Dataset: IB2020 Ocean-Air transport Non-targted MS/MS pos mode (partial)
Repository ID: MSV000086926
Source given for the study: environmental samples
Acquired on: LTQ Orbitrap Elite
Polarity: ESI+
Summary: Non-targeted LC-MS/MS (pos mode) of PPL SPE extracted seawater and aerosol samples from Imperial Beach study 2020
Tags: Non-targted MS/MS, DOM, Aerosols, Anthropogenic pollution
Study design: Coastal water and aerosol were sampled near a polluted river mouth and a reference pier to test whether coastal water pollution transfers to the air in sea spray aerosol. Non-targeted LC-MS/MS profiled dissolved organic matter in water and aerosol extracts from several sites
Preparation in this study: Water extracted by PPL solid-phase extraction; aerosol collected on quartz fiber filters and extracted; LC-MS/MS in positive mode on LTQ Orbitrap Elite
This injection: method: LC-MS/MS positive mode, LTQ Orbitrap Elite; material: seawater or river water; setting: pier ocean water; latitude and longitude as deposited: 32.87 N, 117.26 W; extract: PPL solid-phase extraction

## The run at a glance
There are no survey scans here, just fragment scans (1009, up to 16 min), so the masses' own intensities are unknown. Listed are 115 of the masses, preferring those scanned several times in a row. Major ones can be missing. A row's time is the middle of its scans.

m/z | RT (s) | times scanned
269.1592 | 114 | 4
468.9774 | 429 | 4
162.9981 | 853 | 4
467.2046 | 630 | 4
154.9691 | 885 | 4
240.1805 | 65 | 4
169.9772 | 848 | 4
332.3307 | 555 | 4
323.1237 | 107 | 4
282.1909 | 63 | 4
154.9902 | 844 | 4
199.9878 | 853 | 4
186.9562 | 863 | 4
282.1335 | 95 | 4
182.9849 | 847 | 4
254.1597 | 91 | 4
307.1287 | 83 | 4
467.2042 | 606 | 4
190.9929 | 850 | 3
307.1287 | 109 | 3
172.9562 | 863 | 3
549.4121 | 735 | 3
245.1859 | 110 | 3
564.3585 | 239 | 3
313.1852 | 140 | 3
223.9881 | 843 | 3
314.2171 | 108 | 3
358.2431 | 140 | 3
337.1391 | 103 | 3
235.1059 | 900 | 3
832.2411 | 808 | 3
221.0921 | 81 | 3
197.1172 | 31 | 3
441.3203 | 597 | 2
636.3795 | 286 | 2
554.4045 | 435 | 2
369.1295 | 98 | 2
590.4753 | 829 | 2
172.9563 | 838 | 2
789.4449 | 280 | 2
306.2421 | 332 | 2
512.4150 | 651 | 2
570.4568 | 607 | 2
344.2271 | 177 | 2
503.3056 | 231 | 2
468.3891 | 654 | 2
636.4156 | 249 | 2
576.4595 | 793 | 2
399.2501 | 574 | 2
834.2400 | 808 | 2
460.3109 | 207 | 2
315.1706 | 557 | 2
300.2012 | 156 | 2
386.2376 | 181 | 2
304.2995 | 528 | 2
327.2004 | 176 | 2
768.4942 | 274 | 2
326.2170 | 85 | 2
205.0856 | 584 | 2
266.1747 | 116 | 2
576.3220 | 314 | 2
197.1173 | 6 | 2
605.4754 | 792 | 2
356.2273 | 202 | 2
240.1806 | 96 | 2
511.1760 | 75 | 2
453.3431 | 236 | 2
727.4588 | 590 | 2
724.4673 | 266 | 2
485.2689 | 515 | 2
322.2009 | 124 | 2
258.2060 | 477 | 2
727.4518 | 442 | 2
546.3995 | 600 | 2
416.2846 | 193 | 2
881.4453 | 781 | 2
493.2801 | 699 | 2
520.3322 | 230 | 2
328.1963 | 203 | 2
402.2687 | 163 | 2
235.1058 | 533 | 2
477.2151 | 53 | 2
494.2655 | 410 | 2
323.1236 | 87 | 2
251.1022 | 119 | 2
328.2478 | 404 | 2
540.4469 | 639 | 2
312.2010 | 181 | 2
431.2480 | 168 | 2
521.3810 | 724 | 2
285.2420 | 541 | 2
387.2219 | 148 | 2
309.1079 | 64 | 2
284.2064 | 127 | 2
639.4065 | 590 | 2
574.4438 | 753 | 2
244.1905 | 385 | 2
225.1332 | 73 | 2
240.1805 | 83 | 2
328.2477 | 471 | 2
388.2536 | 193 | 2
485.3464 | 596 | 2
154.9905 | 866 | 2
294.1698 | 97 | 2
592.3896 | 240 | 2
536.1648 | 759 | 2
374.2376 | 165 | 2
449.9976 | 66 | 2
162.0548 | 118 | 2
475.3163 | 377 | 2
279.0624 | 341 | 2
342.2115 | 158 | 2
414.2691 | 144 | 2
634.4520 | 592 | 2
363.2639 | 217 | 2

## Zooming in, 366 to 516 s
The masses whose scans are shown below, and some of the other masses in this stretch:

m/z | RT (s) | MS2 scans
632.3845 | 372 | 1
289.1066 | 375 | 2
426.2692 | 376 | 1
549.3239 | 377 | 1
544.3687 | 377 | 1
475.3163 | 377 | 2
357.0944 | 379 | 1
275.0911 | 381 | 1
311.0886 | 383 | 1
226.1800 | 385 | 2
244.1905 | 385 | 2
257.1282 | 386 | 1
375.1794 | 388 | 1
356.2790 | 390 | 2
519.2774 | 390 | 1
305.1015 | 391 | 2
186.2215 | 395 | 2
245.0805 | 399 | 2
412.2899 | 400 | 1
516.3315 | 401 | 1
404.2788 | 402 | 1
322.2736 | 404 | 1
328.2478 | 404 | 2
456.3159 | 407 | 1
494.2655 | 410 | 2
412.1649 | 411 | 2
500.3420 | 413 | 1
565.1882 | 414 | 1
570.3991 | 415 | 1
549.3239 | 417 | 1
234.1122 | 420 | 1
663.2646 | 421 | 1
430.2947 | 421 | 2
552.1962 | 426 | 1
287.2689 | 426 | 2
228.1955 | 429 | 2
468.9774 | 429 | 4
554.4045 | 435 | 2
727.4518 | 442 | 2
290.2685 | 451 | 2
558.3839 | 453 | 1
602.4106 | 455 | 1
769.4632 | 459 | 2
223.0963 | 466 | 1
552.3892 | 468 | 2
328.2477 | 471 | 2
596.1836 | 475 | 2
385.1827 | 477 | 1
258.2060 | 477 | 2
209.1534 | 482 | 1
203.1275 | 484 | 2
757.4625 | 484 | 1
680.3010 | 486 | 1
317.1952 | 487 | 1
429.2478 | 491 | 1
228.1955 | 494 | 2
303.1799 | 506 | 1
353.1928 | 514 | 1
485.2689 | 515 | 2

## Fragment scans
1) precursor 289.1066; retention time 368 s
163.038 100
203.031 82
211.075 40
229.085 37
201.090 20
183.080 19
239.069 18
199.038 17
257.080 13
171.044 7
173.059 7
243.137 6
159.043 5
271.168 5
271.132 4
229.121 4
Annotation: Composition C16H17O5+; not identified further.
Assigned peaks: m/z 159.043 C10H7O2+ (C6H10O3 lost); m/z 163.038 C9H7O3+ (C7H10O2 lost); m/z 171.044 C11H7O2+ (C5H10O3 lost); m/z 173.059 C11H9O2+ (C5H8O3 lost); m/z 183.080 C13H11O+ (C3H6O4 lost); m/z 199.038 C12H7O3+ (C4H10O2 lost); m/z 201.090 C13H13O2+ (C3H4O3 lost); m/z 211.075 C14H11O2+ (C2H6O3 lost); m/z 229.085 C14H13O3+ (C2H4O2 lost); m/z 239.069 C15H11O3+; m/z 257.080 C15H13O4+ (CH4O lost)

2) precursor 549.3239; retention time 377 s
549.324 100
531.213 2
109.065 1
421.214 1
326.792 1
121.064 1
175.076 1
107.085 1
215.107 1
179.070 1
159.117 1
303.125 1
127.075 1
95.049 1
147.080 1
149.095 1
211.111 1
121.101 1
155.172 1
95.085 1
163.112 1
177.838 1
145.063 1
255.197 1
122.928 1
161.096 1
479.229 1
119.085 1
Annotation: Likely formula C25H50O11 ([M+Na]+, ion C25H50NaO11+). This ion alone may not settle the call.
Assigned peaks: m/z 95.049 C6H7O+; m/z 95.085 C7H11+; m/z 107.085 C8H11+; m/z 109.065 C7H9O+; m/z 119.085 C9H11+; m/z 121.064 C8H9O+; m/z 121.101 C9H13+; m/z 127.075 C7H11O2+; m/z 147.080 C10H11O+; m/z 149.095 C10H13O+; m/z 159.117 C12H15+; m/z 161.096 C11H13O+; m/z 163.112 C11H15O+; m/z 179.070 C10H11O3+; m/z 211.111 C15H15O+; m/z 549.324 C25H50NaO11+ precursor

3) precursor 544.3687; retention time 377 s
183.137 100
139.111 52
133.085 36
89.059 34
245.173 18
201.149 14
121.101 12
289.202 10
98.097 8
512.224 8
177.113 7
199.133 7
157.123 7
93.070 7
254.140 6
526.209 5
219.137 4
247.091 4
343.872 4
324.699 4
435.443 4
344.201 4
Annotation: Appears at about the same time as scan 2, and together they fit one molecule, C25H50O11, as [M+Na]+ there and [M+NH4]+ here. So this ion is probably C25H54NO11+.
Assigned peaks: m/z 89.059 C4H9O2+; m/z 93.070 C7H9+; m/z 121.101 C9H13+; m/z 133.085 C6H13O3+; m/z 139.111 C9H15O+; m/z 183.137 C11H19O2+; m/z 219.137 C14H19O2+; m/z 245.173 C13H25O4+

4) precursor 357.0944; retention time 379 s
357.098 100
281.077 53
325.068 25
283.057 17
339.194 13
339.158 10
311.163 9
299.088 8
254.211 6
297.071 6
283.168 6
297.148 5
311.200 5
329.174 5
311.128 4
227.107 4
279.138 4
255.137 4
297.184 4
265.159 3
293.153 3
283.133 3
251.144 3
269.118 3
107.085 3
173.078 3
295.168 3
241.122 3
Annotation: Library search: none. Candidate ion formulas, none certain: C12H22O10P+ 0.18. Neutral losses: CH4O to 325.068, C2H4O2 to 297.071. Small ions: 107.085 C8H11+.

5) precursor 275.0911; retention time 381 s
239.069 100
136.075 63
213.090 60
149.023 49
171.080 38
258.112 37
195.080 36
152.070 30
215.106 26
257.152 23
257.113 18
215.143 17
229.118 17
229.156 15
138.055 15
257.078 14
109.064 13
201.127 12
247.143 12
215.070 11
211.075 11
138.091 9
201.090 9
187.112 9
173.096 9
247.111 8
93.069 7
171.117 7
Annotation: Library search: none. No confident formula. Neutral losses: 2 H2O to 239.069, C2H4O2 to 215.070, CH2O2 + H2O to 211.075. Small ions: 152.070 C8H10NO2+, 138.091 C8H12NO+, 138.055 C7H8NO2+, 136.075 C8H10NO+, 109.064 C7H9O+, 93.069 C7H9+. Often a marker: 136.075 (tyrosine immonium); isomers are possible.

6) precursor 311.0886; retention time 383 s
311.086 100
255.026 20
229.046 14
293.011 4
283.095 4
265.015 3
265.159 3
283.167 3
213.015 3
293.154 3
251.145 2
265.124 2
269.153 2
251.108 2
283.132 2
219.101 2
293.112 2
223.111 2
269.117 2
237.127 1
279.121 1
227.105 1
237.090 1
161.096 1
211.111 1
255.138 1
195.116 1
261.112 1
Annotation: Likely formula C16H16O5 ([M+Na]+, ion C16H16NaO5+). This ion alone may not settle the call.
Assigned peaks: m/z 161.096 C11H13O+ (C5H3NaO4 lost); m/z 213.015 C10H6NaO4+ (C6H10O lost); m/z 219.101 C13H15O3+ (C3HNaO2 lost); m/z 227.105 C15H15O2+ (CHNaO3 lost); m/z 229.046 C11H10NaO4+ (C5H6O lost); m/z 237.090 C16H13O2+; m/z 255.026 C12H8NaO5+ (C4H8 lost); m/z 311.086 C16H16NaO5+ precursor

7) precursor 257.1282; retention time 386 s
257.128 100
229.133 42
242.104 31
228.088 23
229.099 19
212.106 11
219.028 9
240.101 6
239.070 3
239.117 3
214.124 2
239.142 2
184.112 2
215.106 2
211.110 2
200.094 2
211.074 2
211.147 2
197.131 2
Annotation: Composition C15H17N2O2+; not identified further.
Assigned peaks: m/z 184.112 C13H14N+ (C2H3NO2 lost); m/z 211.074 C14H11O2+ (CH6N2 lost); m/z 212.106 C14H14NO+ (CH3NO lost); m/z 215.106 C14H15O2+ (CH2N2 lost); m/z 228.088 C13H12N2O2+•; m/z 229.133 C14H17N2O+ (CO lost); m/z 239.117 C15H15N2O+ (H2O lost); m/z 240.101 C15H14NO2+ (NH3 lost); m/z 242.104 C14H14N2O2+•; m/z 257.128 C15H17N2O2+ precursor

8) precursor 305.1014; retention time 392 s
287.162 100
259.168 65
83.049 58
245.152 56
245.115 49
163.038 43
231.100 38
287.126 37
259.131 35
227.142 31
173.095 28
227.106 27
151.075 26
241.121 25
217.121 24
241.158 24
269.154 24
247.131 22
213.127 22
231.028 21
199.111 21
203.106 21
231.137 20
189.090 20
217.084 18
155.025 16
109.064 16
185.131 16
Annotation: Probably not a sample metabolite as such: calcium adduct ion, CaC11H20N3O3Na+.

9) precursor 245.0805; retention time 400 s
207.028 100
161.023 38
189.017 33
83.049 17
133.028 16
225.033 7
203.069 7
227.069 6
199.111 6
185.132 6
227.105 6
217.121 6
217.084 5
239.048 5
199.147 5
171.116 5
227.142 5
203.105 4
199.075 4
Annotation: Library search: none. No confident formula. Neutral losses: C4H8 to 189.017. Small ions: 83.049 C5H7O+.

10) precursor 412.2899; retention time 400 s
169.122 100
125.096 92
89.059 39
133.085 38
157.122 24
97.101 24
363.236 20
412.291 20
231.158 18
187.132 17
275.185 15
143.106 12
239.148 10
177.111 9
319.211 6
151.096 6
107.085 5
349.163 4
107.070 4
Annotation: Likely formula C19H38O8 ([M+NH4]+, ion C19H42NO8+). Class: Fatty Acyls.
Assigned peaks: m/z 89.059 C4H9O2+; m/z 97.101 C7H13+; m/z 107.070 C4H11O3+; m/z 107.085 C8H11+; m/z 125.096 C8H13O+; m/z 133.085 C6H13O3+; m/z 143.106 C8H15O2+; m/z 151.096 C6H15O4+; m/z 157.122 C9H17O2+; m/z 169.122 C10H17O2+; m/z 177.111 C8H17O4+; m/z 187.132 C10H19O3+; m/z 239.148 C10H23O6+ (C9H19NO2 lost); m/z 319.211 C16H31O6+; m/z 363.236 C18H35O7+; m/z 412.291 C19H42NO8+ precursor

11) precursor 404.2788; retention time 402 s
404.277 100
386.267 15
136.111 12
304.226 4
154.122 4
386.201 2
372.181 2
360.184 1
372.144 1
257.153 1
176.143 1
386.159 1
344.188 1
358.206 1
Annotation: Composition C24H38NO4+; not identified further.
Assigned peaks: m/z 136.111 C9H14N+; m/z 154.122 C9H16NO+; m/z 176.143 C12H18N+; m/z 257.153 C17H21O2+ (C7H17NO2 lost); m/z 304.226 C19H30NO2+ (C5H8O2 lost); m/z 386.267 C24H36NO3+ (H2O lost); m/z 404.277 C24H38NO4+ precursor

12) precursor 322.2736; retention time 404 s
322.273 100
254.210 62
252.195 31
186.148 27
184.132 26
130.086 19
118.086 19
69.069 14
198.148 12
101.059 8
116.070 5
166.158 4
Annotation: Likely formula C20H35NO2 ([M+H]+, ion C20H36NO2+).
Assigned peaks: m/z 69.069 C5H9+; m/z 101.059 C5H9O2+; m/z 116.070 C5H10NO2+; m/z 118.086 C5H12NO2+; m/z 130.086 C6H12NO2+ (C14H24 lost); m/z 166.158 C11H20N+ (C9H16O2 lost); m/z 184.132 C10H18NO2+ (C10H18 lost); m/z 186.148 C10H20NO2+ (C10H16 lost); m/z 198.148 C11H20NO2+ (C9H16 lost); m/z 252.195 C15H26NO2+ (C5H10 lost); m/z 254.210 C15H28NO2+ (C5H8 lost); m/z 322.273 C20H36NO2+ precursor

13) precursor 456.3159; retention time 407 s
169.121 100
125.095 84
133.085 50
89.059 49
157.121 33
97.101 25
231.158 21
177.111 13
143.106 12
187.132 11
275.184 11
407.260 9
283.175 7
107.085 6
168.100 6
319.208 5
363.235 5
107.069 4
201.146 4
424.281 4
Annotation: Likely formula C21H42O9 ([M+NH4]+, ion C21H46NO9+).
Assigned peaks: m/z 89.059 C4H9O2+; m/z 97.101 C7H13+; m/z 107.069 C4H11O3+; m/z 107.085 C8H11+; m/z 125.095 C8H13O+; m/z 133.085 C6H13O3+; m/z 143.106 C8H15O2+; m/z 157.121 C9H17O2+; m/z 168.100 C9H14NO2+; m/z 169.121 C10H17O2+; m/z 177.111 C8H17O4+; m/z 187.132 C10H19O3+; m/z 231.158 C12H23O4+; m/z 363.235 C18H35O7+; m/z 407.260 C20H39O8+

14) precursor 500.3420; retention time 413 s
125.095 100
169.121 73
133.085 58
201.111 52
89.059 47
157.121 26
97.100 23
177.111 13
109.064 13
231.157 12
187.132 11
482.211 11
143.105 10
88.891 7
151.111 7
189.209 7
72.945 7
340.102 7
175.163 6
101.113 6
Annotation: Likely formula C23H46O10 ([M+NH4]+, ion C23H50NO10+). Class: Fatty Acyls.
Ranked candidates for C23H46O10 [M+NH4]+: COC(=O)CCCCCCCOCCOCCOCCOCCOCCOCCOCCO (in silico) (0.15); none of these (0.85)
Assigned peaks: m/z 89.059 C4H9O2+; m/z 97.100 C7H13+; m/z 109.064 C7H9O+; m/z 125.095 C8H13O+; m/z 133.085 C6H13O3+; m/z 143.105 C8H15O2+; m/z 151.111 C10H15O+; m/z 157.121 C9H17O2+; m/z 169.121 C10H17O2+; m/z 177.111 C8H17O4+; m/z 187.132 C10H19O3+; m/z 201.111 C10H17O4+

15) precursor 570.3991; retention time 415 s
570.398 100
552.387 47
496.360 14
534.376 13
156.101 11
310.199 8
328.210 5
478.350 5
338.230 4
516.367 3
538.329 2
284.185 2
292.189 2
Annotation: Likely formula C31H55NO8 ([M+H]+, ion C31H56NO8+).
Assigned peaks: m/z 156.101 C8H14NO2+; m/z 284.185 C15H26NO4+; m/z 292.189 C17H26NO3+; m/z 310.199 C17H28NO4+; m/z 328.210 C17H30NO5+; m/z 338.230 C19H32NO4+; m/z 478.350 C28H48NO5+ (C3H8O3 lost); m/z 496.360 C28H50NO6+ (C3H6O2 lost); m/z 516.367 C31H50NO5+ (3 H2O lost); m/z 534.376 C31H52NO6+ (2 H2O lost); m/z 552.387 C31H54NO7+ (H2O lost); m/z 570.398 C31H56NO8+ precursor

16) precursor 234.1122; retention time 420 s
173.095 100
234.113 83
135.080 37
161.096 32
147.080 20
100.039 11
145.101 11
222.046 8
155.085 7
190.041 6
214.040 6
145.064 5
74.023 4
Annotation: Likely formula C13H15NO3 ([M+H]+, ion C13H16NO3+). Class: Phenol ethers.
Assigned peaks: m/z 74.023 C2H4NO2+ (C11H12O lost); m/z 100.039 C4H6NO2+ (C9H10O lost); m/z 135.080 C9H11O+ (C4H5NO2 lost); m/z 145.064 C10H9O+ (C3H7NO2 lost); m/z 145.101 C11H13+ (C2H3NO3 lost); m/z 147.080 C10H11O+ (C3H5NO2 lost); m/z 155.085 C12H11+ (CH5NO3 lost); m/z 161.096 C11H13O+ (C2H3NO2 lost); m/z 173.095 C12H13O+ (CH3NO2 lost); m/z 234.113 C13H16NO3+ precursor

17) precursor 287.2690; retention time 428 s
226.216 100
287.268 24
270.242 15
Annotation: Likely formula C16H34N2O2 ([M+H]+, ion C16H35N2O2+).
Ranked candidates for C16H34N2O2 [M+H]+: N-[2-(2-hydroxyethylamino)ethyl]dodecanamide, CCCCCCCCCCCC(=O)NCCNCCO (0.46); none of these (0.54)
Assigned peaks: m/z 226.216 C14H28NO+ (C2H7NO lost); m/z 270.242 C16H32NO2+ (NH3 lost); m/z 287.268 C16H35N2O2+ precursor

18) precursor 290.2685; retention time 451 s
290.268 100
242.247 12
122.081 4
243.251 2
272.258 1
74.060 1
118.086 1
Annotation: Likely formula C16H35NO3 ([M+H]+, ion C16H36NO3+). Class: Organonitrogen compounds.
Ranked candidates for C16H35NO3 [M+H]+: N,N-bis(2-hydroxyethyl)dodecan-1-amine oxide, CCCCCCCCCCCC[N+]([O-])(CCO)CCO (0.46); none of these (0.54)
Assigned peaks: m/z 74.060 C3H8NO+; m/z 118.086 C5H12NO2+ (C11H24O lost); m/z 122.081 C4H12NO3+ (C12H24 lost); m/z 242.247 C15H32NO+ (CH4O2 lost); m/z 272.258 C16H34NO2+ (H2O lost); m/z 290.268 C16H36NO3+ precursor

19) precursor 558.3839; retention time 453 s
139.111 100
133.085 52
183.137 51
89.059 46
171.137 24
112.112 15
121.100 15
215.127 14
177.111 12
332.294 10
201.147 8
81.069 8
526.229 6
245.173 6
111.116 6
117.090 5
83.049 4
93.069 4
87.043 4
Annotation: Likely formula C26H52O11 ([M+NH4]+, ion C26H56NO11+). Class: Fatty Acyls.
Ranked candidates for C26H52O11 [M+NH4]+: COC(=O)CCCCCCCCOCCOCCOCCOCCOCCOCCOCCOCCO (in silico) (0.14); none of these (0.86)
Assigned peaks: m/z 81.069 C6H9+; m/z 83.049 C5H7O+; m/z 87.043 C4H7O2+; m/z 89.059 C4H9O2+; m/z 93.069 C7H9+; m/z 111.116 C8H15+; m/z 117.090 C6H13O2+; m/z 121.100 C9H13+; m/z 133.085 C6H13O3+; m/z 139.111 C9H15O+; m/z 171.137 C10H19O2+; m/z 177.111 C8H17O4+; m/z 183.137 C11H19O2+; m/z 201.147 C11H21O3+; m/z 215.127 C11H19O4+; m/z 245.173 C13H25O4+

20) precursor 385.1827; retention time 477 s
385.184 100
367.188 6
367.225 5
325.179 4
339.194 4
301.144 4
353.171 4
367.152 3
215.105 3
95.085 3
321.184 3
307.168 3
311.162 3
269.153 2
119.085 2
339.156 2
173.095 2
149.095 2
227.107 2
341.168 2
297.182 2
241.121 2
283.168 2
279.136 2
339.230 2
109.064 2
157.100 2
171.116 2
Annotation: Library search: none. No confident formula. Small ions: 171.116 C13H15+, 157.100 C12H13+, 149.095 C10H13O+, 119.085 C9H11+, 109.064 C7H9O+, 95.085 C7H11+.

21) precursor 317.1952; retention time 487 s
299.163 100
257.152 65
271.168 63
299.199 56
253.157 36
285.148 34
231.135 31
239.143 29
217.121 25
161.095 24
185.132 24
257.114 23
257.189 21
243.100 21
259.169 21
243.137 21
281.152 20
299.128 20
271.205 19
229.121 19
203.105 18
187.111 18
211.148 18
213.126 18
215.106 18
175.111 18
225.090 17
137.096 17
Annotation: Ion formula probably C16H29O6+. This spectrum alone may not be enough to confirm it.

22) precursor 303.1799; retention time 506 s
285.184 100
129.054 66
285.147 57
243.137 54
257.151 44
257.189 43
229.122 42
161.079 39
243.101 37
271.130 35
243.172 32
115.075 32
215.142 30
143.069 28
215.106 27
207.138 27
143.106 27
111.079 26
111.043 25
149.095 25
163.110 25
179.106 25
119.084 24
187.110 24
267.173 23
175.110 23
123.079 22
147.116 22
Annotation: Ion formula probably C15H27O6+. This spectrum alone may not be enough to confirm it.

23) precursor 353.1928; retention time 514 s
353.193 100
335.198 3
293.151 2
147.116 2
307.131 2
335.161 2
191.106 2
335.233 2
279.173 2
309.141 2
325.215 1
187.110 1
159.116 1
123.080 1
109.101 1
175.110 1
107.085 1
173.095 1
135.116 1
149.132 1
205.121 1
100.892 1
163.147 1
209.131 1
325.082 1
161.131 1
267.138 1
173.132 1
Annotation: Ion formula probably C17H30NaO6+. A better scan would help confirm this.
Assigned peaks: m/z 107.085 C8H11+; m/z 109.101 C8H13+; m/z 123.080 C8H11O+; m/z 135.116 C10H15+; m/z 147.116 C11H15+; m/z 149.132 C11H17+; m/z 159.116 C12H15+; m/z 161.131 C12H17+; m/z 163.147 C12H19+ (C5H11NaO6 lost); m/z 173.095 C12H13O+; m/z 173.132 C13H17+; m/z 175.110 C12H15O+; m/z 187.110 C13H15O+; m/z 191.106 C12H15O2+; m/z 209.131 C16H17+; m/z 353.193 C17H30NaO6+ precursor

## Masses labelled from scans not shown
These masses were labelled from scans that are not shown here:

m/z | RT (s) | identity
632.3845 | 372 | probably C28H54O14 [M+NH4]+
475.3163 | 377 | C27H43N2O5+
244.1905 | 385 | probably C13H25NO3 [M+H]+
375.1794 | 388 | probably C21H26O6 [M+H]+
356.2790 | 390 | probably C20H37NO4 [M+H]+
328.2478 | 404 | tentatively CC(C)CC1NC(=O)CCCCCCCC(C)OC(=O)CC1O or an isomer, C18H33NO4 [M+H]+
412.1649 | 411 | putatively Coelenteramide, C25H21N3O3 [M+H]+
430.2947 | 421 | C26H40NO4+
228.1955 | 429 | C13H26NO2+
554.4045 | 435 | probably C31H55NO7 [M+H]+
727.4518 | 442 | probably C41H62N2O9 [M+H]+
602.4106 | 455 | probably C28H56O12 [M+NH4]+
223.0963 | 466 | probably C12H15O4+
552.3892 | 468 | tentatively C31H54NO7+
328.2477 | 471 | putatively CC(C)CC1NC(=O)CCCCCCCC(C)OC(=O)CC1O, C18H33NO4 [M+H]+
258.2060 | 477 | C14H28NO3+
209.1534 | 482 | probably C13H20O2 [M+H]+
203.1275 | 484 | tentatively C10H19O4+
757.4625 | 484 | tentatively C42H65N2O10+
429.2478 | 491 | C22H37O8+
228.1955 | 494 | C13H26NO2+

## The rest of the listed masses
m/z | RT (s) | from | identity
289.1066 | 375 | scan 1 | C16H17O5+
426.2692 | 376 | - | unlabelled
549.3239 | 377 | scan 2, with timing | probably [M+Na]+ of the molecule that gives 544.3687 (C25H50O11)
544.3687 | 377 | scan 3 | probably C25H50O11 [M+NH4]+
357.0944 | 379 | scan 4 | unlabelled
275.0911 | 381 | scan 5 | unlabelled
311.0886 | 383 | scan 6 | probably C16H16O5 [M+Na]+
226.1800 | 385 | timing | probably [M+H-H2O]+ of the molecule that gives 244.1905 (C13H25NO3)
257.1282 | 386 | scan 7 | C15H17N2O2+
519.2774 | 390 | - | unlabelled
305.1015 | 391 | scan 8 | probably a calcium adduct ion
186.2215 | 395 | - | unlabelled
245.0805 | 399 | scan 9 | unlabelled
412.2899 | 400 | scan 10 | probably C19H38O8 [M+NH4]+
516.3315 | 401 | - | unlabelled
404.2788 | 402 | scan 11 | C24H38NO4+
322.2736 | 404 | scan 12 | probably C20H35NO2 [M+H]+
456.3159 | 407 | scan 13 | probably C21H42O9 [M+NH4]+
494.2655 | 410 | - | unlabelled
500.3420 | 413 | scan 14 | probably C23H46O10 [M+NH4]+
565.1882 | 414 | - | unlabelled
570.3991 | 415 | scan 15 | probably C31H55NO8 [M+H]+
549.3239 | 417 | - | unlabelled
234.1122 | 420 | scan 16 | probably C13H15NO3 [M+H]+
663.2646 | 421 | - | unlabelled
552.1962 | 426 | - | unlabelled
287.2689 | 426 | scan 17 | probably C16H34N2O2 [M+H]+
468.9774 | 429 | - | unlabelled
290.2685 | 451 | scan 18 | probably C16H35NO3 [M+H]+
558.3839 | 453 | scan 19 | probably C26H52O11 [M+NH4]+
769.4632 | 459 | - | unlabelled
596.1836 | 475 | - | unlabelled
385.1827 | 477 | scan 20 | unlabelled
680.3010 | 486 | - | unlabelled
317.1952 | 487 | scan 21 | tentatively C16H29O6+
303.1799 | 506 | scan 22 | tentatively C15H27O6+
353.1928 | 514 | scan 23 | tentatively C17H30NaO6+
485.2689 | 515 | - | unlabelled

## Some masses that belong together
- At 377 s, 2 masses probably come from one molecule, C25H50O11: 544.3687 [M+NH4]+ and 549.3239 [M+Na]+.
- At 385 s, 2 masses probably come from one molecule, C13H25NO3: 244.1905 [M+H]+ and 226.1800 [M+H-H2O]+.